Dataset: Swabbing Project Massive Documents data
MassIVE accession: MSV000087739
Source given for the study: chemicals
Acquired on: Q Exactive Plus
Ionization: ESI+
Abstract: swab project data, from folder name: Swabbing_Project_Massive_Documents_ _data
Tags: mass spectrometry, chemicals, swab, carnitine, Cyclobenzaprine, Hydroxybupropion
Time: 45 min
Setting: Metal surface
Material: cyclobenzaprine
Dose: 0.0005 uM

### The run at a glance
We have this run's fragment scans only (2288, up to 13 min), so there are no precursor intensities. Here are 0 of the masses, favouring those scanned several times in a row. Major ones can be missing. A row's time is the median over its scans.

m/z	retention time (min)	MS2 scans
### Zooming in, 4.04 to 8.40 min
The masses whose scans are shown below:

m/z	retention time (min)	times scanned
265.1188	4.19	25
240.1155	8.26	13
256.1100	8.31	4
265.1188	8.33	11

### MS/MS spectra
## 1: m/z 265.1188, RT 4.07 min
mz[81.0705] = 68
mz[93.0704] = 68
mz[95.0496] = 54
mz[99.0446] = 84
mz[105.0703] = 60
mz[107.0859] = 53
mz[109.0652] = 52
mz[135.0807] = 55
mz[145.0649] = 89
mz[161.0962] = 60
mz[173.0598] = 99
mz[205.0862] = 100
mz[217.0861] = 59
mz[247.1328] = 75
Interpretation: Ion formula probably C13H17N2O4+.
Peaks: 81.0705: C6H9+ (C7H8N2O4 lost); 93.0704: C7H9+ (C6H8N2O4 lost); 95.0496: C6H7O+ (C7H10N2O3 lost); 99.0446: C5H7O2+ (C8H10N2O2 lost); 105.0703: C8H9+ (C5H8N2O4 lost); 107.0859: C8H11+ (C5H6N2O4 lost); 109.0652: C7H9O+ (C6H8N2O3 lost); 135.0807: C9H11O+ (C4H6N2O3 lost); 145.0649: C10H9O+ (C3H8N2O3 lost); 161.0962: C11H13O+ (C2H4N2O3 lost); 173.0598: C11H9O2+ (C2H8N2O2 lost); 205.0862: C12H13O3+ (CH4N2O lost)

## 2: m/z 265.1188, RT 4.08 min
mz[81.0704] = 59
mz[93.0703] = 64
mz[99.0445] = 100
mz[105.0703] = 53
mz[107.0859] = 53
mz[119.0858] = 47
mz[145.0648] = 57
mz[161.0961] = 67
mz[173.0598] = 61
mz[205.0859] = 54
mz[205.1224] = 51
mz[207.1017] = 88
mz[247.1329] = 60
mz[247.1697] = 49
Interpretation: [M+H]+ of C13H16N2O4, probably Phenylacetylglutamine, NC(=O)CCC(NC(=O)Cc1ccccc1)C(=O)O. Likely class: Carboxylic acids and derivatives. This scan alone may not settle the call.
Peaks: 81.0704: C6H9+ (C7H8N2O4 lost); 93.0703: C7H9+ (C6H8N2O4 lost); 99.0445: C5H7O2+ (C8H10N2O2 lost); 105.0703: C8H9+ (C5H8N2O4 lost); 107.0859: C8H11+ (C5H6N2O4 lost); 119.0858: C9H11+ (C4H6N2O4 lost); 145.0648: C10H9O+ (C3H8N2O3 lost); 161.0961: C11H13O+ (C2H4N2O3 lost); 173.0598: C11H9O2+ (C2H8N2O2 lost); 205.0859: C12H13O3+ (CH4N2O lost); 207.1017: C12H15O3+ (CH2N2O lost)
Candidates for C13H16N2O4 [M+H]+, with the chance of each: Phenylacetylglutamine, NC(=O)CCC(NC(=O)Cc1ccccc1)C(=O)O 75%; (2-phenylacetyl) (2S)-2,5-diamino-5-oxopentanoate, NC(=O)CCC(N)C(=O)OC(=O)Cc1ccccc1 4%; other 21%

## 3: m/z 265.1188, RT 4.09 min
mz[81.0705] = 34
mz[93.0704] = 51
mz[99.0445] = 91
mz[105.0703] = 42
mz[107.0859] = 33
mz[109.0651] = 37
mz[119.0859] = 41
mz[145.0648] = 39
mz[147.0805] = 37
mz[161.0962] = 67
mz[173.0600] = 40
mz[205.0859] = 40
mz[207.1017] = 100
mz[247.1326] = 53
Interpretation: [M+H]+ of C13H16N2O4, probably Phenylacetylglutamine, NC(=O)CCC(NC(=O)Cc1ccccc1)C(=O)O. Likely class: Carboxylic acids and derivatives. This scan alone may not settle the call.
Peaks: 81.0705: C6H9+ (C7H8N2O4 lost); 93.0704: C7H9+ (C6H8N2O4 lost); 99.0445: C5H7O2+ (C8H10N2O2 lost); 105.0703: C8H9+ (C5H8N2O4 lost); 107.0859: C8H11+ (C5H6N2O4 lost); 109.0651: C7H9O+ (C6H8N2O3 lost); 119.0859: C9H11+ (C4H6N2O4 lost); 145.0648: C10H9O+ (C3H8N2O3 lost); 147.0805: C10H11O+ (C3H6N2O3 lost); 161.0962: C11H13O+ (C2H4N2O3 lost); 173.0600: C11H9O2+ (C2H8N2O2 lost); 205.0859: C12H13O3+ (CH4N2O lost); 207.1017: C12H15O3+ (CH2N2O lost)
Candidates for C13H16N2O4 [M+H]+, with the chance of each: Phenylacetylglutamine, NC(=O)CCC(NC(=O)Cc1ccccc1)C(=O)O 75%; (2-phenylacetyl) (2S)-2,5-diamino-5-oxopentanoate, NC(=O)CCC(N)C(=O)OC(=O)Cc1ccccc1 4%; other 21%

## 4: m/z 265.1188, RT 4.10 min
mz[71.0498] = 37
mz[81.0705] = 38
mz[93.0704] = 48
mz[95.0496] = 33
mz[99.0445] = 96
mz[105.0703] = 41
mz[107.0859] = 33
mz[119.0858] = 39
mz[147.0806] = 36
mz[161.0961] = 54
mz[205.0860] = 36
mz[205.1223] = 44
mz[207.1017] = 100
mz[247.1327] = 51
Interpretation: [M+H]+ of C13H16N2O4, probably Phenylacetylglutamine, NC(=O)CCC(NC(=O)Cc1ccccc1)C(=O)O. Likely class: Carboxylic acids and derivatives. This scan alone may not settle the call.
Peaks: 71.0498: C4H7O+ (C9H10N2O3 lost); 81.0705: C6H9+ (C7H8N2O4 lost); 93.0704: C7H9+ (C6H8N2O4 lost); 95.0496: C6H7O+ (C7H10N2O3 lost); 99.0445: C5H7O2+ (C8H10N2O2 lost); 105.0703: C8H9+ (C5H8N2O4 lost); 107.0859: C8H11+ (C5H6N2O4 lost); 119.0858: C9H11+ (C4H6N2O4 lost); 147.0806: C10H11O+ (C3H6N2O3 lost); 161.0961: C11H13O+ (C2H4N2O3 lost); 205.0860: C12H13O3+ (CH4N2O lost); 207.1017: C12H15O3+ (CH2N2O lost)
Candidates for C13H16N2O4 [M+H]+, with the chance of each: Phenylacetylglutamine, NC(=O)CCC(NC(=O)Cc1ccccc1)C(=O)O 75%; (2-phenylacetyl) (2S)-2,5-diamino-5-oxopentanoate, NC(=O)CCC(N)C(=O)OC(=O)Cc1ccccc1 4%; other 21%

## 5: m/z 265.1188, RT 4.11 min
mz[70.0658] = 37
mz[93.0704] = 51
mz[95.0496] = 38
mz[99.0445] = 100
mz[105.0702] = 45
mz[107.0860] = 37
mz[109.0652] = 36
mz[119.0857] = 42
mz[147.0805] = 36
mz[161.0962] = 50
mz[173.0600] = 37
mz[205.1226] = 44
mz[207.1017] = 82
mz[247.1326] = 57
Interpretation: [M+H]+ of C13H16N2O4, probably Phenylacetylglutamine, NC(=O)CCC(NC(=O)Cc1ccccc1)C(=O)O. Likely class: Carboxylic acids and derivatives. This scan alone may not settle the call.
Peaks: 70.0658: C4H8N+ (C9H9NO4 lost); 93.0704: C7H9+ (C6H8N2O4 lost); 95.0496: C6H7O+ (C7H10N2O3 lost); 99.0445: C5H7O2+ (C8H10N2O2 lost); 105.0702: C8H9+ (C5H8N2O4 lost); 107.0860: C8H11+ (C5H6N2O4 lost); 109.0652: C7H9O+ (C6H8N2O3 lost); 119.0857: C9H11+ (C4H6N2O4 lost); 147.0805: C10H11O+ (C3H6N2O3 lost); 161.0962: C11H13O+ (C2H4N2O3 lost); 173.0600: C11H9O2+ (C2H8N2O2 lost); 207.1017: C12H15O3+ (CH2N2O lost)
Candidates for C13H16N2O4 [M+H]+, with the chance of each: Phenylacetylglutamine, NC(=O)CCC(NC(=O)Cc1ccccc1)C(=O)O 74%; NC(=O)CCC(NC(=O)C=CC1C=CC=C1)C(=O)O (in silico) 3%; other 23%

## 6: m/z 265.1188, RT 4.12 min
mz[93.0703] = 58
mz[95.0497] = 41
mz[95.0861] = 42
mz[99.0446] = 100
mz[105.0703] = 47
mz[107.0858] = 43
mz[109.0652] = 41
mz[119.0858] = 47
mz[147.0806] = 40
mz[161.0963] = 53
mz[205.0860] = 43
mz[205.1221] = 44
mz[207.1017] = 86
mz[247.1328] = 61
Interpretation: [M+H]+ of C13H16N2O4, probably Phenylacetylglutamine, NC(=O)CCC(NC(=O)Cc1ccccc1)C(=O)O. Likely class: Carboxylic acids and derivatives. This scan alone may not settle the call.
Peaks: 93.0703: C7H9+ (C6H8N2O4 lost); 95.0497: C6H7O+ (C7H10N2O3 lost); 95.0861: C7H11+ (C6H6N2O4 lost); 99.0446: C5H7O2+ (C8H10N2O2 lost); 105.0703: C8H9+ (C5H8N2O4 lost); 107.0858: C8H11+ (C5H6N2O4 lost); 109.0652: C7H9O+ (C6H8N2O3 lost); 119.0858: C9H11+ (C4H6N2O4 lost); 147.0806: C10H11O+ (C3H6N2O3 lost); 161.0963: C11H13O+ (C2H4N2O3 lost); 205.0860: C12H13O3+ (CH4N2O lost); 207.1017: C12H15O3+ (CH2N2O lost)
Candidates for C13H16N2O4 [M+H]+, with the chance of each: Phenylacetylglutamine, NC(=O)CCC(NC(=O)Cc1ccccc1)C(=O)O 74%; NC(=O)CCC(NC(=O)C=CC1C=CC=C1)C(=O)O (in silico) 3%; other 23%

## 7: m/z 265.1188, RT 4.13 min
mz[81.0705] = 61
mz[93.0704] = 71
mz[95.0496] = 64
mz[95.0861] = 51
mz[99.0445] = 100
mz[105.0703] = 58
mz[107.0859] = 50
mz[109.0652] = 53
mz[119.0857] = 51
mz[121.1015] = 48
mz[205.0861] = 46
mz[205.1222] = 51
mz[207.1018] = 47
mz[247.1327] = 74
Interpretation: [M+H]+ of C13H16N2O4, probably Phenylacetylglutamine, NC(=O)CCC(NC(=O)Cc1ccccc1)C(=O)O. Likely class: Carboxylic acids and derivatives. This scan alone may not settle the call.
Peaks: 81.0705: C6H9+ (C7H8N2O4 lost); 93.0704: C7H9+ (C6H8N2O4 lost); 95.0496: C6H7O+ (C7H10N2O3 lost); 95.0861: C7H11+ (C6H6N2O4 lost); 99.0445: C5H7O2+ (C8H10N2O2 lost); 105.0703: C8H9+ (C5H8N2O4 lost); 107.0859: C8H11+ (C5H6N2O4 lost); 109.0652: C7H9O+ (C6H8N2O3 lost); 119.0857: C9H11+ (C4H6N2O4 lost); 121.1015: C9H13+ (C4H4N2O4 lost); 205.0861: C12H13O3+ (CH4N2O lost); 207.1018: C12H15O3+ (CH2N2O lost)
Candidates for C13H16N2O4 [M+H]+, with the chance of each: Phenylacetylglutamine, NC(=O)CCC(NC(=O)Cc1ccccc1)C(=O)O 74%; NC(=O)CCC(NC(=O)C=CC1C=CC=C1)C(=O)O (in silico) 3%; other 23%

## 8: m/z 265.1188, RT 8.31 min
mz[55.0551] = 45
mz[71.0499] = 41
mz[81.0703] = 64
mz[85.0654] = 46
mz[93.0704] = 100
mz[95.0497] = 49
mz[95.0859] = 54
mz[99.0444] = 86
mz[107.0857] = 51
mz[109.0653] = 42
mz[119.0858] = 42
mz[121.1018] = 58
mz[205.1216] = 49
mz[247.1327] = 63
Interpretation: [M+H]+ of C13H16N2O4, probably Phenylacetylglutamine, NC(=O)CCC(NC(=O)Cc1ccccc1)C(=O)O. Likely class: Carboxylic acids and derivatives. This scan alone may not settle the call.
Peaks: 55.0551: C4H7+; 71.0499: C4H7O+ (C9H10N2O3 lost); 81.0703: C6H9+ (C7H8N2O4 lost); 85.0654: C5H9O+ (C8H8N2O3 lost); 93.0704: C7H9+ (C6H8N2O4 lost); 95.0497: C6H7O+ (C7H10N2O3 lost); 95.0859: C7H11+ (C6H6N2O4 lost); 99.0444: C5H7O2+ (C8H10N2O2 lost); 107.0857: C8H11+ (C5H6N2O4 lost); 109.0653: C7H9O+ (C6H8N2O3 lost); 119.0858: C9H11+ (C4H6N2O4 lost); 121.1018: C9H13+ (C4H4N2O4 lost)
Candidates for C13H16N2O4 [M+H]+, with the chance of each: Phenylacetylglutamine, NC(=O)CCC(NC(=O)Cc1ccccc1)C(=O)O 75%; other 25%

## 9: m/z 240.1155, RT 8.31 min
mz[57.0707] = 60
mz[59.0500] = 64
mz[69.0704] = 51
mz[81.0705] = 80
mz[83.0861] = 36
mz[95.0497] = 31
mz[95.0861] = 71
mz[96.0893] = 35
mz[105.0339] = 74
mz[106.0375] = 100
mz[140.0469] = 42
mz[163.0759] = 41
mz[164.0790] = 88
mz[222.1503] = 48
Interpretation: Ion formula probably C13H19ClNO+. This scan alone may not settle the call.
Peaks: 57.0707: C4H9+ (C9H10ClNO lost); 59.0500: C3H7O+ (C10H12ClN lost); 69.0704: C5H9+ (C8H10ClNO lost); 81.0705: C6H9+ (C7H10ClNO lost); 83.0861: C6H11+ (C7H8ClNO lost); 95.0497: C6H7O+ (C7H12ClN lost); 95.0861: C7H11+ (C6H8ClNO lost); 105.0339: C7H5O+ (C6H14ClN lost)

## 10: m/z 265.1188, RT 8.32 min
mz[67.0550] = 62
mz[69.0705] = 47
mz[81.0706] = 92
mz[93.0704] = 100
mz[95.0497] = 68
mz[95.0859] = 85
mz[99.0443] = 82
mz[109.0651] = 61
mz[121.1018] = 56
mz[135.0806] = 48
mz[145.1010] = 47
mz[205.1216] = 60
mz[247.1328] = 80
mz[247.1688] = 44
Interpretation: [M+H]+ of C13H16N2O4, probably Phenylacetylglutamine, NC(=O)CCC(NC(=O)Cc1ccccc1)C(=O)O. Likely class: Carboxylic acids and derivatives. This scan alone may not settle the call.
Peaks: 67.0550: C5H7+ (C8H10N2O4 lost); 69.0705: C5H9+ (C8H8N2O4 lost); 81.0706: C6H9+ (C7H8N2O4 lost); 93.0704: C7H9+ (C6H8N2O4 lost); 95.0497: C6H7O+ (C7H10N2O3 lost); 95.0859: C7H11+ (C6H6N2O4 lost); 99.0443: C5H7O2+ (C8H10N2O2 lost); 109.0651: C7H9O+ (C6H8N2O3 lost); 121.1018: C9H13+ (C4H4N2O4 lost); 135.0806: C9H11O+ (C4H6N2O3 lost); 145.1010: C11H13+ (C2H4N2O4 lost)
Candidates for C13H16N2O4 [M+H]+, with the chance of each: Phenylacetylglutamine, NC(=O)CCC(NC(=O)Cc1ccccc1)C(=O)O 75%; other 25%

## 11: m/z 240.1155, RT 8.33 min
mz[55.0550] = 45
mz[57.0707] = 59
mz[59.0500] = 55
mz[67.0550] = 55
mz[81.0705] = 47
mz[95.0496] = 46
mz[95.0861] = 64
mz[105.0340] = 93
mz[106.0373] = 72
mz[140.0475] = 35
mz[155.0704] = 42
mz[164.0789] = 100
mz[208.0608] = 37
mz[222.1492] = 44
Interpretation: Ion formula probably C13H19ClNO+. This scan alone may not settle the call.
Peaks: 55.0550: C4H7+ (C9H12ClNO lost); 57.0707: C4H9+ (C9H10ClNO lost); 59.0500: C3H7O+ (C10H12ClN lost); 67.0550: C5H7+ (C8H12ClNO lost); 81.0705: C6H9+ (C7H10ClNO lost); 95.0496: C6H7O+ (C7H12ClN lost); 95.0861: C7H11+ (C6H8ClNO lost); 105.0340: C7H5O+ (C6H14ClN lost)

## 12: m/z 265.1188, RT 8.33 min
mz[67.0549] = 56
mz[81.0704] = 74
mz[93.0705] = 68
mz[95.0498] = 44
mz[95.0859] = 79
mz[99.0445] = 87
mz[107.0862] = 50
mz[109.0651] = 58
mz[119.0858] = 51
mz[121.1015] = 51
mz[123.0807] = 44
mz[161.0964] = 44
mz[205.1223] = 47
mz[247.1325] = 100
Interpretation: Ion formula C13H17N2O4+; adduct and structure open. This scan alone may not settle the call.
Peaks: 67.0549: C5H7+ (C8H10N2O4 lost); 81.0704: C6H9+ (C7H8N2O4 lost); 93.0705: C7H9+ (C6H8N2O4 lost); 95.0498: C6H7O+ (C7H10N2O3 lost); 95.0859: C7H11+ (C6H6N2O4 lost); 99.0445: C5H7O2+ (C8H10N2O2 lost); 107.0862: C8H11+ (C5H6N2O4 lost); 109.0651: C7H9O+ (C6H8N2O3 lost); 119.0858: C9H11+ (C4H6N2O4 lost); 121.1015: C9H13+ (C4H4N2O4 lost); 123.0807: C8H11O+ (C5H6N2O3 lost); 161.0964: C11H13O+ (C2H4N2O3 lost)

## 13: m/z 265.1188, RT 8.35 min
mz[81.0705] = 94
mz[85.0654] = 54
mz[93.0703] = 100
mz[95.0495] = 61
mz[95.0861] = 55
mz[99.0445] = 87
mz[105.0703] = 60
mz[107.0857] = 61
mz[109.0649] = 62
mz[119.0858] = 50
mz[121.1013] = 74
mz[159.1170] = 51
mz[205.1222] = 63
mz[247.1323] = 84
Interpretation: [M+H]+ of C13H16N2O4, probably Phenylacetylglutamine, NC(=O)CCC(NC(=O)Cc1ccccc1)C(=O)O. This scan alone may not settle the call.
Peaks: 81.0705: C6H9+ (C7H8N2O4 lost); 85.0654: C5H9O+ (C8H8N2O3 lost); 93.0703: C7H9+ (C6H8N2O4 lost); 95.0495: C6H7O+ (C7H10N2O3 lost); 95.0861: C7H11+ (C6H6N2O4 lost); 99.0445: C5H7O2+ (C8H10N2O2 lost); 105.0703: C8H9+ (C5H8N2O4 lost); 107.0857: C8H11+ (C5H6N2O4 lost); 109.0649: C7H9O+ (C6H8N2O3 lost); 119.0858: C9H11+ (C4H6N2O4 lost); 121.1013: C9H13+ (C4H4N2O4 lost); 159.1170: C12H15+ (CH2N2O4 lost)
Candidates for C13H16N2O4 [M+H]+, with the chance of each: Phenylacetylglutamine, NC(=O)CCC(NC(=O)Cc1ccccc1)C(=O)O 75%; other 25%

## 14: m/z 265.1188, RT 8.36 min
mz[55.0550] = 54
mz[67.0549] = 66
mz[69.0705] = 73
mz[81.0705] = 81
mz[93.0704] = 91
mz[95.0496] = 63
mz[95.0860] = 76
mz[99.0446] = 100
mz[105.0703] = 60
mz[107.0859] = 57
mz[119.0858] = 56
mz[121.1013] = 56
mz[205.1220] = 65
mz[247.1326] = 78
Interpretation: Ion formula probably C13H17N2O4+. This scan alone may not settle the call.
Peaks: 55.0550: C4H7+; 67.0549: C5H7+ (C8H10N2O4 lost); 69.0705: C5H9+ (C8H8N2O4 lost); 81.0705: C6H9+ (C7H8N2O4 lost); 93.0704: C7H9+ (C6H8N2O4 lost); 95.0496: C6H7O+ (C7H10N2O3 lost); 95.0860: C7H11+ (C6H6N2O4 lost); 99.0446: C5H7O2+ (C8H10N2O2 lost); 105.0703: C8H9+ (C5H8N2O4 lost); 107.0859: C8H11+ (C5H6N2O4 lost); 119.0858: C9H11+ (C4H6N2O4 lost); 121.1013: C9H13+ (C4H4N2O4 lost)
Candidates for C13H16N2O4 [M+H]+, with the chance of each: Phenylacetylglutamine, NC(=O)CCC(NC(=O)Cc1ccccc1)C(=O)O 17%; other 83%

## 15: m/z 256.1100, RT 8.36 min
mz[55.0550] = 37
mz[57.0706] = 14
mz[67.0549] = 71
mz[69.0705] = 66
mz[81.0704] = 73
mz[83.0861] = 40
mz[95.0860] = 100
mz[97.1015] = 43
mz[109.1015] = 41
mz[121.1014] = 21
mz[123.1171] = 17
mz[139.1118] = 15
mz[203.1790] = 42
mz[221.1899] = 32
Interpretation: Ion formula probably C13H19ClNO2+. This scan alone may not settle the call.
Peaks: 55.0550: C4H7+; 57.0706: C4H9+ (C9H10ClNO2 lost); 67.0549: C5H7+ (C8H12ClNO2 lost); 69.0705: C5H9+ (C8H10ClNO2 lost); 81.0704: C6H9+ (C7H10ClNO2 lost); 83.0861: C6H11+ (C7H8ClNO2 lost); 95.0860: C7H11+ (C6H8ClNO2 lost); 97.1015: C7H13+ (C6H6ClNO2 lost); 109.1015: C8H13+ (C5H6ClNO2 lost); 121.1014: C9H13+ (C4H6ClNO2 lost); 123.1171: C9H15+ (C4H4ClNO2 lost); 139.1118: C9H15O+ (C4H4ClNO lost)

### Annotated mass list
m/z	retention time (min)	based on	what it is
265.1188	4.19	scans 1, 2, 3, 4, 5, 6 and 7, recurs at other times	likely Phenylacetylglutamine, C13H16N2O4 [M+H]+ (perhaps background, or a peak's tail)
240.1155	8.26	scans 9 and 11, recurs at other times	tentatively C13H19ClNO+ (perhaps background, or a peak's tail)
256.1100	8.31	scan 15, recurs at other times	tentatively C13H19ClNO2+ (perhaps background, or a peak's tail)
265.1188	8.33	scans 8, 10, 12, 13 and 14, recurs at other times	likely Phenylacetylglutamine, C13H16N2O4 [M+H]+ (perhaps background, or a peak's tail)